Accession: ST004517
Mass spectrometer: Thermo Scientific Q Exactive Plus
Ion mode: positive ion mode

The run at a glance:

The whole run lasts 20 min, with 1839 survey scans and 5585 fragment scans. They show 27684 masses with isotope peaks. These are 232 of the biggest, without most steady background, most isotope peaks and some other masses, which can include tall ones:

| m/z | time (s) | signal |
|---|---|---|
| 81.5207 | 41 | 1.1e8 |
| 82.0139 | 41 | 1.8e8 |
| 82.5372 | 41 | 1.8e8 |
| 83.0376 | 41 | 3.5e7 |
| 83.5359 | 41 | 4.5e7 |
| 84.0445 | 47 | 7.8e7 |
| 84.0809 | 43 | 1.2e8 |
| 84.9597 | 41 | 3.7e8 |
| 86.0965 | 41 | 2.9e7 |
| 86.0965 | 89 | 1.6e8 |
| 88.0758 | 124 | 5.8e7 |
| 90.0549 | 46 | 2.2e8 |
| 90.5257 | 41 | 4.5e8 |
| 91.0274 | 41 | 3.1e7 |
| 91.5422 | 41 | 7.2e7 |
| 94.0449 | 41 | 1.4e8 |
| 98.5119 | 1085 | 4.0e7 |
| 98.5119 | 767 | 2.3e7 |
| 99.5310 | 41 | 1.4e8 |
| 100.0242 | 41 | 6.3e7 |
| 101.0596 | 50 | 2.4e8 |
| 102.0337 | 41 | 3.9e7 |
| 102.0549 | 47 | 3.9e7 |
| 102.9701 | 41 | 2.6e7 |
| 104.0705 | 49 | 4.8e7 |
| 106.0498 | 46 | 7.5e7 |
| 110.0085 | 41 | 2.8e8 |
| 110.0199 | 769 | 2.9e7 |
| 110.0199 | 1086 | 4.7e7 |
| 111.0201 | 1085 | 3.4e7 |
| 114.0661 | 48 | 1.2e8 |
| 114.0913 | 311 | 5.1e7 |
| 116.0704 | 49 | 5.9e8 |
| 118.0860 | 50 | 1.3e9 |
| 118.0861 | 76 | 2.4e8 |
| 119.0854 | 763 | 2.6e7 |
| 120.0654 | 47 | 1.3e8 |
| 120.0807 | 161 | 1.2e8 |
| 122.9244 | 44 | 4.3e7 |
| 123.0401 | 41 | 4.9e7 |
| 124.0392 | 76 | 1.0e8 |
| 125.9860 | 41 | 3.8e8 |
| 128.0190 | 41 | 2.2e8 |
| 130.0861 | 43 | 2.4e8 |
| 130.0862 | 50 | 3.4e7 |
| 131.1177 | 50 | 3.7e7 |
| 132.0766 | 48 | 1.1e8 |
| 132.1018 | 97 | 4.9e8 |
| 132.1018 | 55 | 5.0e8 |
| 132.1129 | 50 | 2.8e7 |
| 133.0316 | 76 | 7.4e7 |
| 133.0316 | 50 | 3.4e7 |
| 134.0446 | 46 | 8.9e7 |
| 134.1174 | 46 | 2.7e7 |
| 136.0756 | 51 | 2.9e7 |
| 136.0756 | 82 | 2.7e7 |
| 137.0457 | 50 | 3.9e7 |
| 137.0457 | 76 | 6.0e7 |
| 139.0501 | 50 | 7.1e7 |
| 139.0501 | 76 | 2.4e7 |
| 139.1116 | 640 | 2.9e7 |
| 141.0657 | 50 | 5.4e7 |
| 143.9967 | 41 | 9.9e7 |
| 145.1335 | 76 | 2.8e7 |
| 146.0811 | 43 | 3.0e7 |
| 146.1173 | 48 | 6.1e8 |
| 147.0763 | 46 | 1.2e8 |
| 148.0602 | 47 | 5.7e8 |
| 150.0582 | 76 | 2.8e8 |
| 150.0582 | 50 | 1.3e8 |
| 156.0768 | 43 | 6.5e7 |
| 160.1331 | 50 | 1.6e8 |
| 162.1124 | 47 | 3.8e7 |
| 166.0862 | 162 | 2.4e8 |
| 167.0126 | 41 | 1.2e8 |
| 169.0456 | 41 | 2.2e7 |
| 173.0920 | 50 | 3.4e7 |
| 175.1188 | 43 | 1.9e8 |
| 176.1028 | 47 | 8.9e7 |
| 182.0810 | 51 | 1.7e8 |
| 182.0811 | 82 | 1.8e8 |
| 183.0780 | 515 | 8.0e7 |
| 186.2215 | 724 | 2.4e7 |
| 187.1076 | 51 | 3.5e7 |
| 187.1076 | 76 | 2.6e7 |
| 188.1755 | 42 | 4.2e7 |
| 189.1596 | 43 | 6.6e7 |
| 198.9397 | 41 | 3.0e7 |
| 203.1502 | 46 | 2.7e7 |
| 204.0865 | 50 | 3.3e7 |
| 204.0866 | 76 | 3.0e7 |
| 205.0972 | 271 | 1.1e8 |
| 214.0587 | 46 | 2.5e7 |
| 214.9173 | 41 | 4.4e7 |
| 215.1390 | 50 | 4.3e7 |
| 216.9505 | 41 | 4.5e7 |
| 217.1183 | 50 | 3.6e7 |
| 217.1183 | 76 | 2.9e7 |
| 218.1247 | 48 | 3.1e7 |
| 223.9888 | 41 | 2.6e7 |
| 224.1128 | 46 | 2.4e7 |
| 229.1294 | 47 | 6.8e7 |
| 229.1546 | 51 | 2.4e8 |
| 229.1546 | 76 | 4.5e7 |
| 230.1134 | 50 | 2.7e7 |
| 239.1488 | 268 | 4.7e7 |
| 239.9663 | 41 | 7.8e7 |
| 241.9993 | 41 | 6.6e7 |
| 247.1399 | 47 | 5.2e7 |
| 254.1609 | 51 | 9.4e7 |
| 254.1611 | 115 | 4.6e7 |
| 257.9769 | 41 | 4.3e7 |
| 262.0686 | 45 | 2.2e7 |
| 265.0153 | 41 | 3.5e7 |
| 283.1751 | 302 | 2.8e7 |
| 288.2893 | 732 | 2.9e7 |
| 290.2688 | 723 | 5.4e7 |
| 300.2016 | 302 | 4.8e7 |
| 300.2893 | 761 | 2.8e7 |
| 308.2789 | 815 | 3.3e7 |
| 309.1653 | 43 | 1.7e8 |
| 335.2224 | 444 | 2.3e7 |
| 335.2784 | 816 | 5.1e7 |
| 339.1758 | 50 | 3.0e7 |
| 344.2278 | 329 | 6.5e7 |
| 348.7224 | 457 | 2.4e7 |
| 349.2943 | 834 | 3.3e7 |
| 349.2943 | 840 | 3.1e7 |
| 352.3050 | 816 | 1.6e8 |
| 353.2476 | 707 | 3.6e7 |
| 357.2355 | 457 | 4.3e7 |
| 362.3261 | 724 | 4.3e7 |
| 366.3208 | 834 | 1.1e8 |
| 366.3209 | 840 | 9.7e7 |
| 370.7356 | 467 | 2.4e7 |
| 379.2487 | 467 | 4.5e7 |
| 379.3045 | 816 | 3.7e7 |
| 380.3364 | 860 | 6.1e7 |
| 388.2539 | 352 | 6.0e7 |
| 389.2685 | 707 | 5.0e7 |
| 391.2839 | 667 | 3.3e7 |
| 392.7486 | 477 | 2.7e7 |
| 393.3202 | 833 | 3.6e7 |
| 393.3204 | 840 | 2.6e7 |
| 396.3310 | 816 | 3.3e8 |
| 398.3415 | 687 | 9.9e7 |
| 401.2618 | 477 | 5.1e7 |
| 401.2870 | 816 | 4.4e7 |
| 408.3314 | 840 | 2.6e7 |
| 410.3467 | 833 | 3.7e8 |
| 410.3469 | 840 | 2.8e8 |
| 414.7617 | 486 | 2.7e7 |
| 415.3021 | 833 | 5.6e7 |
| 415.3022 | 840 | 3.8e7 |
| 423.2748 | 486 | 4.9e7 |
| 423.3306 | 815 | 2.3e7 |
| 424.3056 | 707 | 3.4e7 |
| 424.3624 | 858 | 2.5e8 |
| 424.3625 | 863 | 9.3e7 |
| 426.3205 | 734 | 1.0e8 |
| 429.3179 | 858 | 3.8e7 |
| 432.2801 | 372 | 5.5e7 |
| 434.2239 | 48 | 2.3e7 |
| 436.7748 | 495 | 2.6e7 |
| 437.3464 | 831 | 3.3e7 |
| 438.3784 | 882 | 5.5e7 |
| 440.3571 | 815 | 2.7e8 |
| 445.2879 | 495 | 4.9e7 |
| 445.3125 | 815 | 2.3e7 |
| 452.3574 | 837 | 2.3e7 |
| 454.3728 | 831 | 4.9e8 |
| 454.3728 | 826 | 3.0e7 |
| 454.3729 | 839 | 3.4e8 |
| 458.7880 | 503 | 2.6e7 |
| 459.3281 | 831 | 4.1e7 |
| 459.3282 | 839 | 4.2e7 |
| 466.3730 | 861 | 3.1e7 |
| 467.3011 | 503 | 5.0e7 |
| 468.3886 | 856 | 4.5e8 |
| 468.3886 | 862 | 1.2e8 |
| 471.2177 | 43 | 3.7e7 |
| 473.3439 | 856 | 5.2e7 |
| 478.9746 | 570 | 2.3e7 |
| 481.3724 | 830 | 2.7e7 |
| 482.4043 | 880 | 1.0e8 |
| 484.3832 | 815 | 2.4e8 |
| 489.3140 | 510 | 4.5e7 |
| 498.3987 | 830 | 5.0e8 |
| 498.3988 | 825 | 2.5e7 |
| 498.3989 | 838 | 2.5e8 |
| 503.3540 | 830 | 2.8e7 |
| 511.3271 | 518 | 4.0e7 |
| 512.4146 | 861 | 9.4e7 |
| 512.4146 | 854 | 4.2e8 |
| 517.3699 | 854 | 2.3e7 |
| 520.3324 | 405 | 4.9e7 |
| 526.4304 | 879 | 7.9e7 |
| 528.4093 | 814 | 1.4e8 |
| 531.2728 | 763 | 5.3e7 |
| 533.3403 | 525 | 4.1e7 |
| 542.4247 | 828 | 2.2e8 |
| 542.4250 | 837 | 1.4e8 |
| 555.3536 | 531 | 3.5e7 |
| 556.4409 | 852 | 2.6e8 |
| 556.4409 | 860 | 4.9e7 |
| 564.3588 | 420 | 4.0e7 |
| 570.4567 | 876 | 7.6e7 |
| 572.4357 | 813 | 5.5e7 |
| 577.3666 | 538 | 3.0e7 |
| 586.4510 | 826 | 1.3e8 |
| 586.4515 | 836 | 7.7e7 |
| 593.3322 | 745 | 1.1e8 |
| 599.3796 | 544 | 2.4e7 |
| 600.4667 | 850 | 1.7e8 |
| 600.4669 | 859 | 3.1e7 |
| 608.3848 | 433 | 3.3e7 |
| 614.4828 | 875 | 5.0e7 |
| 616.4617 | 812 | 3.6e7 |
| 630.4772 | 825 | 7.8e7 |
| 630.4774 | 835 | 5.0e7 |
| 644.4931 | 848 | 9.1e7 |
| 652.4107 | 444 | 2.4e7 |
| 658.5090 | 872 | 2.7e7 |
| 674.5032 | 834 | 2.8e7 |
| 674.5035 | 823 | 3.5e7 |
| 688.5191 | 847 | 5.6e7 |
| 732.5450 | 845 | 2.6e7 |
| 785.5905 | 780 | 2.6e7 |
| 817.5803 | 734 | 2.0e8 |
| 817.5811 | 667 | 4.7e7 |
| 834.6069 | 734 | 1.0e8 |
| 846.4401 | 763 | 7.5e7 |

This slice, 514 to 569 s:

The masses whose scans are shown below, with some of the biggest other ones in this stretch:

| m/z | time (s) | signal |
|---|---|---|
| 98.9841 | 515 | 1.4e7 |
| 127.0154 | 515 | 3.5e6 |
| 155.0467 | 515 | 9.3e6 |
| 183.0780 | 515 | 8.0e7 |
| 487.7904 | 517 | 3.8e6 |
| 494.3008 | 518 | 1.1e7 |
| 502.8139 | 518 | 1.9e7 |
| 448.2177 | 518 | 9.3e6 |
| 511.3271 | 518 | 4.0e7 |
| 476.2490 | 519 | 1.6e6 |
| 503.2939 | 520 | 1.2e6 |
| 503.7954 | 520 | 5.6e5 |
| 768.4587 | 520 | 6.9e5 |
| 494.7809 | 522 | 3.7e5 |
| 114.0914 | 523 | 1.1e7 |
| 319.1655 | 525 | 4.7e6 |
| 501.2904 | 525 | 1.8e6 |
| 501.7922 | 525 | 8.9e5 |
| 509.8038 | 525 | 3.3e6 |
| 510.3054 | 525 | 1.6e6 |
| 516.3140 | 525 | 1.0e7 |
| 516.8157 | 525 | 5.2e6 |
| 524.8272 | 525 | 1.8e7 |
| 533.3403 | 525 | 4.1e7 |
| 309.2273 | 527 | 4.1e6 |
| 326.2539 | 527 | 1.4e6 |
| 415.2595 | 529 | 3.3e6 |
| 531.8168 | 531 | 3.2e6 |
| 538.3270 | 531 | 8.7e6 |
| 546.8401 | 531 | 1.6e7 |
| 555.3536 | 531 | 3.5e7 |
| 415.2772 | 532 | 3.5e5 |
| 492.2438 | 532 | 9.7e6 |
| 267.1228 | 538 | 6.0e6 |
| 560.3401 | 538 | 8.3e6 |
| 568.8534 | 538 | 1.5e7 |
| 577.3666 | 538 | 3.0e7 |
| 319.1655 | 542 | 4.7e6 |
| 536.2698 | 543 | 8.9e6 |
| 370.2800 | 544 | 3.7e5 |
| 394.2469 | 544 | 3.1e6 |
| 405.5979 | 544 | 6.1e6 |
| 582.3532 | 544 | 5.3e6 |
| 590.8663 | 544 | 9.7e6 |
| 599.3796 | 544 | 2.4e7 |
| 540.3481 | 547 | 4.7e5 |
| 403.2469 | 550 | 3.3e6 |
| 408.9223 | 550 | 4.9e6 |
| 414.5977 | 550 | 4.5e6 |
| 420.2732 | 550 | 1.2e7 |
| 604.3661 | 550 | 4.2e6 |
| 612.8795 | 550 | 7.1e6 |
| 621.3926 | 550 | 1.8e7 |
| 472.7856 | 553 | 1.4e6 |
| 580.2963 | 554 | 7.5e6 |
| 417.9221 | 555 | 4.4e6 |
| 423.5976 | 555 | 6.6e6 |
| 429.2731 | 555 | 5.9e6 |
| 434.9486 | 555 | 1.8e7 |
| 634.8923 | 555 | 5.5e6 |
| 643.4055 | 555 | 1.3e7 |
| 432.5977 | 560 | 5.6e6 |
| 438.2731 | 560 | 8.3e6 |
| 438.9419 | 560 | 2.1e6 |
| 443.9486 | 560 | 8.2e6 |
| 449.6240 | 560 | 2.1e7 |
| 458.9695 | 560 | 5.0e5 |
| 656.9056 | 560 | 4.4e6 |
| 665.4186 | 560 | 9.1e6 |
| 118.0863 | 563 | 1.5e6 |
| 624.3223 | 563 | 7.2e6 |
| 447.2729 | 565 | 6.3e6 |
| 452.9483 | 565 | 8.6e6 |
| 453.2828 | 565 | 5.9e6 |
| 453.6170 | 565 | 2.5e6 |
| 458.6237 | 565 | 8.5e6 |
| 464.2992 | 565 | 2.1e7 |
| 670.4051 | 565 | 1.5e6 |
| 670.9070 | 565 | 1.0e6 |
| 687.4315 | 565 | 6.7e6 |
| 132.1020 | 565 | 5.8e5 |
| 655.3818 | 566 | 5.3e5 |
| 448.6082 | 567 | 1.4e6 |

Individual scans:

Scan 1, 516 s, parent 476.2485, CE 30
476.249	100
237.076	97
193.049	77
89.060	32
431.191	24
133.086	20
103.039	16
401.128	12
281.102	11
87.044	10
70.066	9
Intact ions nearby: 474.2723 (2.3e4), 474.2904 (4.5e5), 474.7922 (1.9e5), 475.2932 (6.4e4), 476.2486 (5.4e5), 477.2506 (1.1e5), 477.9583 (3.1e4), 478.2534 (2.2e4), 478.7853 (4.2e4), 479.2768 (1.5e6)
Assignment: Likely formula C22H34O10 ([M+NH4]+, ion C22H38NO10+). (p = 0.74).
Peak formulas, by exact mass: 476.249: precursor; 431.191: C20H31O10+ (loss of C2H7N); 237.076: C12H13O5+; 193.049: C10H9O4+; 103.039: C4H7O3+; 89.060: C4H9O2+; 87.044: C4H7O2+

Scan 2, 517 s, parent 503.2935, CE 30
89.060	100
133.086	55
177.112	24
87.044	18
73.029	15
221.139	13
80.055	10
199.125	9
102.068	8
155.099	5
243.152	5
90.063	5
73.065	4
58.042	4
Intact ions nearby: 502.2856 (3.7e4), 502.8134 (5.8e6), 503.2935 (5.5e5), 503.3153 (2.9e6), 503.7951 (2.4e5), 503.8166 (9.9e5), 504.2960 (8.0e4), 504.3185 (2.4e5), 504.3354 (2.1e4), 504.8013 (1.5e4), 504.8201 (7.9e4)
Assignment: Fragments with one fitting formula: 89.060 C4H9O2+, 87.044 C4H7O2+, 73.029 C3H5O2+. Often a marker: 89.060 (polyethylene glycol unit); isomers are possible. The spectrum may be mixed.

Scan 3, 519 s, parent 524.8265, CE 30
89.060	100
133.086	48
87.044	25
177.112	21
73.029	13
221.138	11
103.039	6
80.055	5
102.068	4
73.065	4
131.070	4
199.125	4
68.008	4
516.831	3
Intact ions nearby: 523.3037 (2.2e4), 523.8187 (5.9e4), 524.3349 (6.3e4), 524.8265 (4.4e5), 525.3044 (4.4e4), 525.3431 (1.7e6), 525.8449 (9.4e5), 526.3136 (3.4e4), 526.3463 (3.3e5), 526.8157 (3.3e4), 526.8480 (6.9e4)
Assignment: Reads as multiply charged ion. This ion alone may not settle the call. (p = 0.90) The spectrum may be mixed.

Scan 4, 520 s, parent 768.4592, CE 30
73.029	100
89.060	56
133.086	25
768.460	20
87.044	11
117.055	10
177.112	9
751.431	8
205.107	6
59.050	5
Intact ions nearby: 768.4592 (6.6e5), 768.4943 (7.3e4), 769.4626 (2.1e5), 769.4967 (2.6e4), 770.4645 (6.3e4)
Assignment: Likely formula C33H66O18 ([M+NH4]+, ion C33H70NO18+). (p = 0.77).
Peak formulas, by exact mass: 768.460: precursor; 751.431: C33H67O18+ (loss of NH3); 205.107: C9H17O5+; 177.112: C8H17O4+; 117.055: C5H9O3+; 89.060: C4H9O2+; 87.044: C4H7O2+; 73.029: C3H5O2+; 59.050: C3H7O+
Ranked candidates for C33H66O18 [M+NH4]+: 0.20 O=C(O)CCOCCOCCOCCOCCOCCOCCOCCOCCOCCOCCOCCOCCOCCOCCOCCO; 0.11 COC(=O)COCCOCCOCCOCCOCCOCCOCCOCCOCCOCCOCCOCCOCCOCCOCCO; 0.09 O=COCCOCCOCCOCCOCCOCCOCCOCCOCCOCCOCCOCCOCCOCCOCCOCCO (in silico); 0.60 not listed

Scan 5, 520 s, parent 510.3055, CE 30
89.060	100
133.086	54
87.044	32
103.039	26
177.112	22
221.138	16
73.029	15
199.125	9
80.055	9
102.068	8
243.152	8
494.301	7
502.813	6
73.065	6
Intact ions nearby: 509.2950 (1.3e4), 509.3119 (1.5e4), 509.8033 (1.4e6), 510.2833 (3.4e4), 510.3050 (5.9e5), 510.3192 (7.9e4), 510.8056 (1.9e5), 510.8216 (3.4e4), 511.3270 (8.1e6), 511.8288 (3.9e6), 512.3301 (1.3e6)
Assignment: Ranked ion formulas (unconfirmed): C27H44NO8+, score 0.55. Under C27H44NO8+: assigned ions: 103.039 C4H7O3+, 87.044 C4H7O2+, 73.065 C4H9O+, 73.029 C3H5O2+. The spectrum may be mixed.

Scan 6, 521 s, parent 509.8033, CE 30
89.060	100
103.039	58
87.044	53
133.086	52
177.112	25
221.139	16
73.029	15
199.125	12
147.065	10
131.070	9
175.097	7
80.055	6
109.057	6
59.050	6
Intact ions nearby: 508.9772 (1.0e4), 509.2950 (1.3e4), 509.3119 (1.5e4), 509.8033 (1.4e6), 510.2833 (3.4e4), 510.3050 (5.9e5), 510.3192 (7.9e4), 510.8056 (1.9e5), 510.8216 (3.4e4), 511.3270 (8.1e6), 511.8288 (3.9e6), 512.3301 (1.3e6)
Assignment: Fragments with one fitting formula: 147.065 C6H11O4+, 131.070 C6H11O3+, 103.039 C4H7O3+, 89.060 C4H9O2+, 87.044 C4H7O2+, 73.029 C3H5O2+, 59.050 C3H7O+. Often a marker: 89.060 (polyethylene glycol unit); isomers are possible.

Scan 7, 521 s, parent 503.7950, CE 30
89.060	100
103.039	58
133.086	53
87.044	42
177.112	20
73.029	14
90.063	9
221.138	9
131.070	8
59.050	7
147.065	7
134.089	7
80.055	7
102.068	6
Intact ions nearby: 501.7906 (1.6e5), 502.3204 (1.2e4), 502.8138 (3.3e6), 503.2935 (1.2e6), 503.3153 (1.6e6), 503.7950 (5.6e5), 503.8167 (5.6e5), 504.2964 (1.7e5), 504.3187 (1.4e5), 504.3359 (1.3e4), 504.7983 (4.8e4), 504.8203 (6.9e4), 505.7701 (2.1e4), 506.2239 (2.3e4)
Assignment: Fragments with one fitting formula: 131.070 C6H11O3+, 103.039 C4H7O3+, 89.060 C4H9O2+, 87.044 C4H7O2+, 73.029 C3H5O2+, 59.050 C3H7O+. Often a marker: 89.060 (polyethylene glycol unit); isomers are possible. The spectrum may be mixed.

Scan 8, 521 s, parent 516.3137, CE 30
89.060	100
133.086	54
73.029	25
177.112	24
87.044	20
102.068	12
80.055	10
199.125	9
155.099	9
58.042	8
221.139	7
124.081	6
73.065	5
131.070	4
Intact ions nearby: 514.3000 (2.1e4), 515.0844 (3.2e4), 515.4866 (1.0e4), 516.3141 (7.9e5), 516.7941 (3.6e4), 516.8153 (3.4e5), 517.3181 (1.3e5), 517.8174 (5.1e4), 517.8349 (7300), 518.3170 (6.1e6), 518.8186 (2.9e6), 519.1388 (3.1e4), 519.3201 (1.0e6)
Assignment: Reads as multiply charged ion. This ion alone may not settle the call. (p = 0.90)

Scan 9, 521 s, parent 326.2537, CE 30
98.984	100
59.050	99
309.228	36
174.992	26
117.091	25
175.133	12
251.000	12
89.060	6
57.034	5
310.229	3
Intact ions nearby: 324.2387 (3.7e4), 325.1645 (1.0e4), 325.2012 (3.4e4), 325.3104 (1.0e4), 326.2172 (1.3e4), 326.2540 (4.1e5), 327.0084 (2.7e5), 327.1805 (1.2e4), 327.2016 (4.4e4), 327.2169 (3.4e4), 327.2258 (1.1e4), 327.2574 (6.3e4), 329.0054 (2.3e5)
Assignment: Ion formula C15H36NO6+; adduct and structure open. (p = 0.97). Class: Organooxygen compounds.
Peak formulas, by exact mass: 309.228: C15H33O6+ (loss of NH3); 175.133: C9H19O3+; 117.091: C6H13O2+; 89.060: C4H9O2+; 59.050: C3H7O+; 57.034: C3H5O+

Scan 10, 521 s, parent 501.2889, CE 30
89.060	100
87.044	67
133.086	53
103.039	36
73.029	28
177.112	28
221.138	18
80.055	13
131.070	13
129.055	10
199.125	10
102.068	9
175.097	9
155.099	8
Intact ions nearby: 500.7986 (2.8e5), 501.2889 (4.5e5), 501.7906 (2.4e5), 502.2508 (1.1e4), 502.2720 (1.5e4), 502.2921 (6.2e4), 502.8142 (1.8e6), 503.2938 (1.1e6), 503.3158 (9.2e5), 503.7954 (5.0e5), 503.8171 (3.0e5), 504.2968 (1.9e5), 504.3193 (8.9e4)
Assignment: Fragments with one fitting formula: 131.070 C6H11O3+, 129.055 C6H9O3+, 103.039 C4H7O3+, 89.060 C4H9O2+, 87.044 C4H7O2+, 73.029 C3H5O2+. Often a marker: 89.060 (polyethylene glycol unit); isomers are possible. The spectrum may be mixed.

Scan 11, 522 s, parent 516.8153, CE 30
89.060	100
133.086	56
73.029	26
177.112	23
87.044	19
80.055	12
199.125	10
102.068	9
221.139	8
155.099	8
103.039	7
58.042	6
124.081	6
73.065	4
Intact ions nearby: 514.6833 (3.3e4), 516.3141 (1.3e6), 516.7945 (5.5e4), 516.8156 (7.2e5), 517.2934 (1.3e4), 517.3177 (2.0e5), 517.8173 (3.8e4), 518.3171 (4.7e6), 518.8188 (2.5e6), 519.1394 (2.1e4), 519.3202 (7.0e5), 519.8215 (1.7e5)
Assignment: Fragments with one fitting formula: 103.039 C4H7O3+, 89.060 C4H9O2+, 87.044 C4H7O2+, 73.029 C3H5O2+. Often a marker: 89.060 (polyethylene glycol unit); isomers are possible. The spectrum may be mixed.

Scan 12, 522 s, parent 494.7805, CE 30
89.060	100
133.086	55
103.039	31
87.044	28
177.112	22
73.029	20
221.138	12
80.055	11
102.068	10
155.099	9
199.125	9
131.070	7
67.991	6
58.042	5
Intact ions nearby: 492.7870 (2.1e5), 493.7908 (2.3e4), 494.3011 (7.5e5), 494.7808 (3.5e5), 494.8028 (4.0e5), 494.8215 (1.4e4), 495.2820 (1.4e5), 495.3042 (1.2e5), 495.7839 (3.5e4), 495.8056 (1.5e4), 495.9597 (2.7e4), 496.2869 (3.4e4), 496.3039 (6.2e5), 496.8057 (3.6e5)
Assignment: Fragments with one fitting formula: 131.070 C6H11O3+, 103.039 C4H7O3+, 89.060 C4H9O2+, 87.044 C4H7O2+, 73.029 C3H5O2+. Often a marker: 89.060 (polyethylene glycol unit); isomers are possible. The spectrum may be mixed.

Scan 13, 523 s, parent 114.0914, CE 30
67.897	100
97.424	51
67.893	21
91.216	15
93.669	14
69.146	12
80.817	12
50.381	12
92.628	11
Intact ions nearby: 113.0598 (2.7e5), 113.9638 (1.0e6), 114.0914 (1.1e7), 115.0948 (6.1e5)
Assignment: Tentative composition C6H12NO+. Much of the strong signal is not assigned to this ion.

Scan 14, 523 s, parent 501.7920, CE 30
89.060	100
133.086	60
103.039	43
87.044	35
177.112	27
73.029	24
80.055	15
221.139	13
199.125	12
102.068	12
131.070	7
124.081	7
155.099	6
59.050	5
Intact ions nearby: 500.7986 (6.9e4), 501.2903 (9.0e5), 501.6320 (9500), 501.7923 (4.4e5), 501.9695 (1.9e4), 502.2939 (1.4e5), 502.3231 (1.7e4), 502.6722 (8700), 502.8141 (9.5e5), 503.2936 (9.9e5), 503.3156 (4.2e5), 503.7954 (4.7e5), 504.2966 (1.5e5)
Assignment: Fragments with one fitting formula: 131.070 C6H11O3+, 103.039 C4H7O3+, 89.060 C4H9O2+, 87.044 C4H7O2+, 73.029 C3H5O2+, 59.050 C3H7O+. Often a marker: 89.060 (polyethylene glycol unit); isomers are possible. The spectrum may be mixed.

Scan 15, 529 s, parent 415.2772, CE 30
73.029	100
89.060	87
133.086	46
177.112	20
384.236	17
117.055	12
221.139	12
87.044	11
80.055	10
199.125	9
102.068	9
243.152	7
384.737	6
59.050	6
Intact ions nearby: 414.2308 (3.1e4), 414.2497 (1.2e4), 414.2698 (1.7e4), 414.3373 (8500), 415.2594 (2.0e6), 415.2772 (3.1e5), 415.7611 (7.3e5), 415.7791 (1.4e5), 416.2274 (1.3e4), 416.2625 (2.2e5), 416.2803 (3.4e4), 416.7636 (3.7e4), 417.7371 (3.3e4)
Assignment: Fragments with one fitting formula: 117.055 C5H9O3+, 89.060 C4H9O2+, 87.044 C4H7O2+, 73.029 C3H5O2+, 59.050 C3H7O+. Often a marker: 89.060 (polyethylene glycol unit); isomers are possible. The spectrum may be mixed.

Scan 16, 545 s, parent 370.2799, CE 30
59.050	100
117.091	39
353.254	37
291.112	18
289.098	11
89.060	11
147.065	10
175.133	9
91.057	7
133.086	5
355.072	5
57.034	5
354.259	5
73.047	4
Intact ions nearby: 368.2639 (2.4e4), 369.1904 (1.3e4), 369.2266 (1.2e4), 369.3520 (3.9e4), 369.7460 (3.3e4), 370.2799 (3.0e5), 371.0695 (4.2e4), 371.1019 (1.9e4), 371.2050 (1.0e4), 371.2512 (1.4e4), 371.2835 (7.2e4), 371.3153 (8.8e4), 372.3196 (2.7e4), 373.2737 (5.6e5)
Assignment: Losses from the precursor: NH3 to 353.254. Fragments with one fitting formula: 147.065 C6H11O4+, 117.091 C6H13O2+, 89.060 C4H9O2+, 59.050 C3H7O+.

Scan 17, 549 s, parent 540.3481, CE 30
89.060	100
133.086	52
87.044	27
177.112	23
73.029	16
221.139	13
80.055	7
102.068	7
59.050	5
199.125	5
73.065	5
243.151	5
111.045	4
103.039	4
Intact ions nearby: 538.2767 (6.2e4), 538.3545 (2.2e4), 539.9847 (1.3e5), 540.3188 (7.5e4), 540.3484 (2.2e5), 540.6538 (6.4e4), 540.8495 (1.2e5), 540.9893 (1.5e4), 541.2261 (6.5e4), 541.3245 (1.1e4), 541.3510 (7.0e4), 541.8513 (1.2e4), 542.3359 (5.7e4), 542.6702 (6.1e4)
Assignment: Ranked ion formulas (unconfirmed): C26H55NO6PS+, score 0.73; C24H50N3O10+, score 0.27. Top candidate: [M+H]+ of C26H54NO6PS. Under C26H55NO6PS+: assigned ions: 87.044 C4H7O2+, 73.065 C4H9O+, 73.029 C3H5O2+, 59.050 C3H7O+. The spectrum may be mixed.

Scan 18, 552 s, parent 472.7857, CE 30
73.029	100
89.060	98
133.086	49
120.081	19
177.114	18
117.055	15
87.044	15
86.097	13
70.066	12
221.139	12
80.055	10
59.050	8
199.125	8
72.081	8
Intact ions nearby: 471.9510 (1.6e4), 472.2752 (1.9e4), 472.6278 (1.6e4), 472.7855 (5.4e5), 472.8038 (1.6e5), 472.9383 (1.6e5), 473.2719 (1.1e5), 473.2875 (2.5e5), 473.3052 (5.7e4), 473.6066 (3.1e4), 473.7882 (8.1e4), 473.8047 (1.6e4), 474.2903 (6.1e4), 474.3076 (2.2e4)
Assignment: Fragments with one fitting formula: 120.081 C8H10N+, 117.055 C5H9O3+, 89.060 C4H9O2+, 87.044 C4H7O2+, 86.097 C5H12N+, 73.029 C3H5O2+, 72.081 C4H10N+, 70.066 C4H8N+, 59.050 C3H7O+. Often a marker: 120.081 (phenylalanine immonium), 89.060 (polyethylene glycol unit); isomers are possible. The spectrum may be mixed.

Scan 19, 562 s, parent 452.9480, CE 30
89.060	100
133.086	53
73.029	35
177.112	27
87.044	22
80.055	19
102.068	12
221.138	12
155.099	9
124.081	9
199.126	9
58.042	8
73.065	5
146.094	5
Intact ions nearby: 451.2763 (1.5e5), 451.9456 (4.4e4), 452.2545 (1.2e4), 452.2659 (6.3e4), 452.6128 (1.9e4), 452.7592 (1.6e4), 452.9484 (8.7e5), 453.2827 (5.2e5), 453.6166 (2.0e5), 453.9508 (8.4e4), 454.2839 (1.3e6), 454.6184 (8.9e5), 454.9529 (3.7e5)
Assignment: Reads as multiply charged ion. This ion alone may not settle the call. (p = 0.90)

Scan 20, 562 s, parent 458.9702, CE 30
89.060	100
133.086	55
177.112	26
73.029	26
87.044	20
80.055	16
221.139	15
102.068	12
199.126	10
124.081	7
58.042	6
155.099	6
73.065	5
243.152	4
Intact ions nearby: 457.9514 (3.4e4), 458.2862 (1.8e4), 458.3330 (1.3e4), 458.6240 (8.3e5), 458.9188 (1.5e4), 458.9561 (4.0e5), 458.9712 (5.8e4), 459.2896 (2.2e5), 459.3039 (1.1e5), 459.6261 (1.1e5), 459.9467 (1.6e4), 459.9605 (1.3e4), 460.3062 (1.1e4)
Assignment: Fragments with one fitting formula: 89.060 C4H9O2+, 87.044 C4H7O2+, 73.065 C4H9O+, 73.029 C3H5O2+. Often a marker: 89.060 (polyethylene glycol unit); isomers are possible. The spectrum may be mixed.

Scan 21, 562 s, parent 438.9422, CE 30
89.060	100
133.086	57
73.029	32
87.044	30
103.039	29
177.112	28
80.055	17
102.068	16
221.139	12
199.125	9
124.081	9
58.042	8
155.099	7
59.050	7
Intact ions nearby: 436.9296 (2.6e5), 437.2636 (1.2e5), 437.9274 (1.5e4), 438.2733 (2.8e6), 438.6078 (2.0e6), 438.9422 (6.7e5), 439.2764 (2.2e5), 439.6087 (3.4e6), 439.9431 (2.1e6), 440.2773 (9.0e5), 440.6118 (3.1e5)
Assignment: Fragments with one fitting formula: 103.039 C4H7O3+, 89.060 C4H9O2+, 87.044 C4H7O2+, 73.029 C3H5O2+, 59.050 C3H7O+. Often a marker: 89.060 (polyethylene glycol unit); isomers are possible. The spectrum may be mixed.

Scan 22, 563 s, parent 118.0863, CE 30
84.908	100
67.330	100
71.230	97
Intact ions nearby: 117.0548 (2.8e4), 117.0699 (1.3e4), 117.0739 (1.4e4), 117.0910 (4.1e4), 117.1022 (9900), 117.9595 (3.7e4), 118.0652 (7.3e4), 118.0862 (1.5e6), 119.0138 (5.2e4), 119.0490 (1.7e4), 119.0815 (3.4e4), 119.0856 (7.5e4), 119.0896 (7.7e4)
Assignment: Tentative composition C5H12NO2+. A better scan would help confirm this. Much of the strong signal is not assigned to this ion.

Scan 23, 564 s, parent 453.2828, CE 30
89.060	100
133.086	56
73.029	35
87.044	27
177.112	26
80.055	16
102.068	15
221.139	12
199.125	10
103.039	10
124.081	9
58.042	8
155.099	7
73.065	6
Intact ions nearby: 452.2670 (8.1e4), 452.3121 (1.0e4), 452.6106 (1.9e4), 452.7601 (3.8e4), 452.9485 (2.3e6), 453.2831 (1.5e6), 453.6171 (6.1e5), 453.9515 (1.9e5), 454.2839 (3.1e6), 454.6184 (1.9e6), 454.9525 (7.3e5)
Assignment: Fragments with one fitting formula: 103.039 C4H7O3+, 89.060 C4H9O2+, 87.044 C4H7O2+, 73.065 C4H9O+, 73.029 C3H5O2+. Often a marker: 89.060 (polyethylene glycol unit); isomers are possible. The spectrum may be mixed.

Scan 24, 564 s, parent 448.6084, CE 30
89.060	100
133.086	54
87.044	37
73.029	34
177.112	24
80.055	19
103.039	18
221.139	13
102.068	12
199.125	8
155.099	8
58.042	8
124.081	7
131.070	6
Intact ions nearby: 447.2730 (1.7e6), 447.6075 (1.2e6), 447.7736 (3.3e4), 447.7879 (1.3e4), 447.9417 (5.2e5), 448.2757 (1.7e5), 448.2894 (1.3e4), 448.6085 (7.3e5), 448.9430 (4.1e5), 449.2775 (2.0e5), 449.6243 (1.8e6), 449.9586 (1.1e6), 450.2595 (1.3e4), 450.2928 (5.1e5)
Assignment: Fragments with one fitting formula: 131.070 C6H11O3+, 103.039 C4H7O3+, 89.060 C4H9O2+, 87.044 C4H7O2+, 73.029 C3H5O2+. Often a marker: 89.060 (polyethylene glycol unit); isomers are possible. The spectrum may be mixed.

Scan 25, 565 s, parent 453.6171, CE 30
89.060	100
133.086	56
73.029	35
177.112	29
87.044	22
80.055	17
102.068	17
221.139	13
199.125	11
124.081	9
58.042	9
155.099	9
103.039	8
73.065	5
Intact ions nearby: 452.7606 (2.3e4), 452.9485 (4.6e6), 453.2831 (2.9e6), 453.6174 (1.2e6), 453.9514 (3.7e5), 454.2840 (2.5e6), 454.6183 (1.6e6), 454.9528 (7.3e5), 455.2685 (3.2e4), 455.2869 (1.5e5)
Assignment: Fragments with one fitting formula: 103.039 C4H7O3+, 89.060 C4H9O2+, 87.044 C4H7O2+, 73.065 C4H9O+, 73.029 C3H5O2+. Often a marker: 89.060 (polyethylene glycol unit); isomers are possible. The spectrum may be mixed.

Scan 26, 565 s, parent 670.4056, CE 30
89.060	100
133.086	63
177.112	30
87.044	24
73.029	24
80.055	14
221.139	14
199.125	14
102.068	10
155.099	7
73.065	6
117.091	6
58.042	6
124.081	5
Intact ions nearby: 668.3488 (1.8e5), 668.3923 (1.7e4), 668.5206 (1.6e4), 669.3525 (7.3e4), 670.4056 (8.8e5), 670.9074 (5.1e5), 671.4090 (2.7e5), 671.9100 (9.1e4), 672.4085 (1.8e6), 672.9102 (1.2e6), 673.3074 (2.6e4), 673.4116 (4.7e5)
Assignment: Fragments with one fitting formula: 117.091 C6H13O2+, 89.060 C4H9O2+, 87.044 C4H7O2+, 73.065 C4H9O+, 73.029 C3H5O2+. Often a marker: 89.060 (polyethylene glycol unit); isomers are possible. Ranked ion formulas (unconfirmed): C35H61NO9P+, score 0.16.

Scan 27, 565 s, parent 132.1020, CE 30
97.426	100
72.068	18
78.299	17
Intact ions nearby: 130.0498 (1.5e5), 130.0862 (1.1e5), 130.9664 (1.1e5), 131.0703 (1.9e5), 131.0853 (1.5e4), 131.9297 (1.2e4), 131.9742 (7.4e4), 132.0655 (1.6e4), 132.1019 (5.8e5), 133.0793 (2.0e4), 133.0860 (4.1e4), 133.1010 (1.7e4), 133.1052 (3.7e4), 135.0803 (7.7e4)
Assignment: Ion formula C6H14NO2+; adduct and structure open. A better scan would help confirm this. Much of the strong signal is not assigned to this ion.

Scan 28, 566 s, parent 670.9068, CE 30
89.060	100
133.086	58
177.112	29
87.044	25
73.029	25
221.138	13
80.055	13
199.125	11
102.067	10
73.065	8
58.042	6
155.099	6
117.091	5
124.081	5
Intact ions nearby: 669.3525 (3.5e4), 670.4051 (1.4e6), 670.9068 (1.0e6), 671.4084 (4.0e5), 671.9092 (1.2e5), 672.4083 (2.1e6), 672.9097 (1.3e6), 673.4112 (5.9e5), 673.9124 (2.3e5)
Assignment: Fragments with one fitting formula: 117.091 C6H13O2+, 89.060 C4H9O2+, 87.044 C4H7O2+, 73.065 C4H9O+, 73.029 C3H5O2+. Often a marker: 89.060 (polyethylene glycol unit); isomers are possible. The spectrum may be mixed.

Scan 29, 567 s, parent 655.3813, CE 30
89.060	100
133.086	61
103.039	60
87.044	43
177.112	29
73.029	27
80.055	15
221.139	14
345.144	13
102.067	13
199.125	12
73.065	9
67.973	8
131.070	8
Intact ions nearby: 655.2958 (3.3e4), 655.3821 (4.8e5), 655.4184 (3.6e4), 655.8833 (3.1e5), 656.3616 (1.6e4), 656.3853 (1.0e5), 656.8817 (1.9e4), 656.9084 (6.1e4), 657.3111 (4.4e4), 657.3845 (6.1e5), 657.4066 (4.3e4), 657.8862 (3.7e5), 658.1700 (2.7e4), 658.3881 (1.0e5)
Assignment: Fragments with one fitting formula: 131.070 C6H11O3+, 103.039 C4H7O3+, 89.060 C4H9O2+, 87.044 C4H7O2+, 73.065 C4H9O+, 73.029 C3H5O2+. Often a marker: 89.060 (polyethylene glycol unit); isomers are possible.

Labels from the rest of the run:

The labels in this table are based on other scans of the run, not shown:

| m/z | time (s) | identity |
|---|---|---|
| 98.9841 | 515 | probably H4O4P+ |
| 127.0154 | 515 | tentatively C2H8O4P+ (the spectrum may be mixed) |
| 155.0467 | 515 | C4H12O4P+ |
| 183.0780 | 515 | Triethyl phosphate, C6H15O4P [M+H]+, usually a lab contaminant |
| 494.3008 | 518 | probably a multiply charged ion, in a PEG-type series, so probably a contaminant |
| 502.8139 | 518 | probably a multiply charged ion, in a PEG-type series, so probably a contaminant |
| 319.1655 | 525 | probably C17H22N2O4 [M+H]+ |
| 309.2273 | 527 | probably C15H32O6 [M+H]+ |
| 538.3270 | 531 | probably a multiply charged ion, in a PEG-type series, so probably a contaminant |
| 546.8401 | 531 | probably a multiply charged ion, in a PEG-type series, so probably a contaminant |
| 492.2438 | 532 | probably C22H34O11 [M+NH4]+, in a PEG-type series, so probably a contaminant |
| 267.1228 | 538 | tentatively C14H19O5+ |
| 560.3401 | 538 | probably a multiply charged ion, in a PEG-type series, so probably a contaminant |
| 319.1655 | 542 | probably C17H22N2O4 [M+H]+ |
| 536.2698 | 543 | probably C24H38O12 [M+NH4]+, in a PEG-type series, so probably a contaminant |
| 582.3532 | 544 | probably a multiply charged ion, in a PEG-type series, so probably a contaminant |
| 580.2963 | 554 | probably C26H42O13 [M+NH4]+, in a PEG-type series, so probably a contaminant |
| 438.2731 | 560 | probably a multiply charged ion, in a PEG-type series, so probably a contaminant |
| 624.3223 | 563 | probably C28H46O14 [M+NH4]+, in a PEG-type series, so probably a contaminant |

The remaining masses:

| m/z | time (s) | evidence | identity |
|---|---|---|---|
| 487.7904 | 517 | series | probably a PEG-type polymer or detergent, one of a series 44.026 Da apart in neutral mass |
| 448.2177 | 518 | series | probably a PEG-type polymer or detergent, one of a series 44.026 Da apart in neutral mass |
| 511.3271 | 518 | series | probably a PEG-type polymer or detergent, one of a series 44.026 Da apart in neutral mass |
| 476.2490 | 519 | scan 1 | probably C22H34O10 [M+NH4]+ |
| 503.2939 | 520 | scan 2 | not assigned |
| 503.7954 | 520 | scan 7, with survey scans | probably an isotope peak of 503.2939 |
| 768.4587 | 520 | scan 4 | probably C33H66O18 [M+NH4]+ |
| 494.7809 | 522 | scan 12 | not assigned |
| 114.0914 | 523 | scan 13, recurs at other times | tentatively C6H12NO+ (the spectrum may be mixed) (perhaps background, or a peak's tail) |
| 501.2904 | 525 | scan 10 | not assigned |
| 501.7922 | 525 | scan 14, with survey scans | probably an isotope peak of 501.2904 |
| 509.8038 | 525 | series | probably a PEG-type polymer or detergent, one of a series 44.026 Da apart in neutral mass |
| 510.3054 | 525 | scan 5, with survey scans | probably an isotope peak of 509.8038 |
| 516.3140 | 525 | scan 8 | probably a multiply charged ion, in a PEG-type series, so probably a contaminant |
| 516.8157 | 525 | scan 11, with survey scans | probably an isotope peak of 516.3140 |
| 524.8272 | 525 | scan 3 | probably a multiply charged ion, in a PEG-type series, so probably a contaminant |
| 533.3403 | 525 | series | probably a PEG-type polymer or detergent, one of a series 44.026 Da apart in neutral mass |
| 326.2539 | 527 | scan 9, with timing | probably [M+NH4]+ of the molecule that gives 309.2273 (C15H32O6) |
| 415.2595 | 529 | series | probably a PEG-type polymer or detergent, one of a series 44.026 Da apart in neutral mass |
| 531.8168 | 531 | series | probably a PEG-type polymer or detergent, one of a series 44.026 Da apart in neutral mass |
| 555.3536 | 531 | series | probably a PEG-type polymer or detergent, one of a series 44.026 Da apart in neutral mass |
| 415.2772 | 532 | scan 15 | not assigned |
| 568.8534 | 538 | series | probably a PEG-type polymer or detergent, one of a series 44.026 Da apart in neutral mass |
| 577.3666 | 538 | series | probably a PEG-type polymer or detergent, one of a series 44.026 Da apart in neutral mass |
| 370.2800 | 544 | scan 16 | not assigned |
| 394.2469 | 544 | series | probably a PEG-type polymer or detergent, one of a series 44.026 Da apart in neutral mass |
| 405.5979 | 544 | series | probably a PEG-type polymer or detergent, one of a series 44.026 Da apart in neutral mass |
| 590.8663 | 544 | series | probably a PEG-type polymer or detergent, one of a series 44.026 Da apart in neutral mass |
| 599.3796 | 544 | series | probably a PEG-type polymer or detergent, one of a series 44.026 Da apart in neutral mass |
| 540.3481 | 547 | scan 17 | not assigned |
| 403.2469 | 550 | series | probably a PEG-type polymer or detergent, one of a series 44.026 Da apart in neutral mass |
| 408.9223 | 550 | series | probably a PEG-type polymer or detergent, one of a series 44.026 Da apart in neutral mass |
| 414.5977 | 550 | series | probably a PEG-type polymer or detergent, one of a series 44.026 Da apart in neutral mass |
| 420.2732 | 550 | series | probably a PEG-type polymer or detergent, one of a series 44.026 Da apart in neutral mass |
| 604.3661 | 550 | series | probably a PEG-type polymer or detergent, one of a series 44.026 Da apart in neutral mass |
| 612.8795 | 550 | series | probably a PEG-type polymer or detergent, one of a series 44.026 Da apart in neutral mass |
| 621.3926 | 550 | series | probably a PEG-type polymer or detergent, one of a series 44.026 Da apart in neutral mass |
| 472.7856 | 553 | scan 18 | not assigned |
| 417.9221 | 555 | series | probably a PEG-type polymer or detergent, one of a series 44.026 Da apart in neutral mass |
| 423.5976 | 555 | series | probably a PEG-type polymer or detergent, one of a series 44.026 Da apart in neutral mass |
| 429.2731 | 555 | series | probably a PEG-type polymer or detergent, one of a series 44.026 Da apart in neutral mass |
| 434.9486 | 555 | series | probably a PEG-type polymer or detergent, one of a series 44.026 Da apart in neutral mass |
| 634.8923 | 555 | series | probably a PEG-type polymer or detergent, one of a series 44.026 Da apart in neutral mass |
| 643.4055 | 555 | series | probably a PEG-type polymer or detergent, one of a series 44.026 Da apart in neutral mass |
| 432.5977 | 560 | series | probably a PEG-type polymer or detergent, one of a series 44.026 Da apart in neutral mass |
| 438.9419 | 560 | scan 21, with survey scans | probably an isotope peak of 438.2731 |
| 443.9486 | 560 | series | probably a PEG-type polymer or detergent, one of a series 44.026 Da apart in neutral mass |
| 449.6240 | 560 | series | probably a PEG-type polymer or detergent, one of a series 44.026 Da apart in neutral mass |
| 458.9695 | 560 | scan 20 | not assigned |
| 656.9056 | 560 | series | probably a PEG-type polymer or detergent, one of a series 44.026 Da apart in neutral mass |
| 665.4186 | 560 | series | probably a PEG-type polymer or detergent, one of a series 44.026 Da apart in neutral mass |
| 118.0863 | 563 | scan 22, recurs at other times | tentatively C5H12NO2+ (the spectrum may be mixed) (perhaps background, or a peak's tail) |
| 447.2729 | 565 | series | probably a PEG-type polymer or detergent, one of a series 44.026 Da apart in neutral mass |
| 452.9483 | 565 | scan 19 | probably a multiply charged ion, in a PEG-type series, so probably a contaminant |
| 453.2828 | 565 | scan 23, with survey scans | probably an isotope peak of 452.9483 |
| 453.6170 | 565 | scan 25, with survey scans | probably an isotope peak of 452.9483 |
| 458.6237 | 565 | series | probably a PEG-type polymer or detergent, one of a series 44.026 Da apart in neutral mass |
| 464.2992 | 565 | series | probably a PEG-type polymer or detergent, one of a series 44.026 Da apart in neutral mass |
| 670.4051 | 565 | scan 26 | not assigned |
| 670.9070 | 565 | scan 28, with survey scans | probably an isotope peak of 670.4051 |
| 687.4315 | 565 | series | probably a PEG-type polymer or detergent, one of a series 44.026 Da apart in neutral mass |
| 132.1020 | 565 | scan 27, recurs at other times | probably C6H14NO2+ (the spectrum may be mixed) (perhaps background, or a peak's tail) |
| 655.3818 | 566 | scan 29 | not assigned |
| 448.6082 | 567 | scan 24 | not assigned |

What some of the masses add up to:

- At 527 s, 2 masses probably come from one molecule, C15H32O6: 309.2273 [M+H]+ and 326.2539 [M+NH4]+.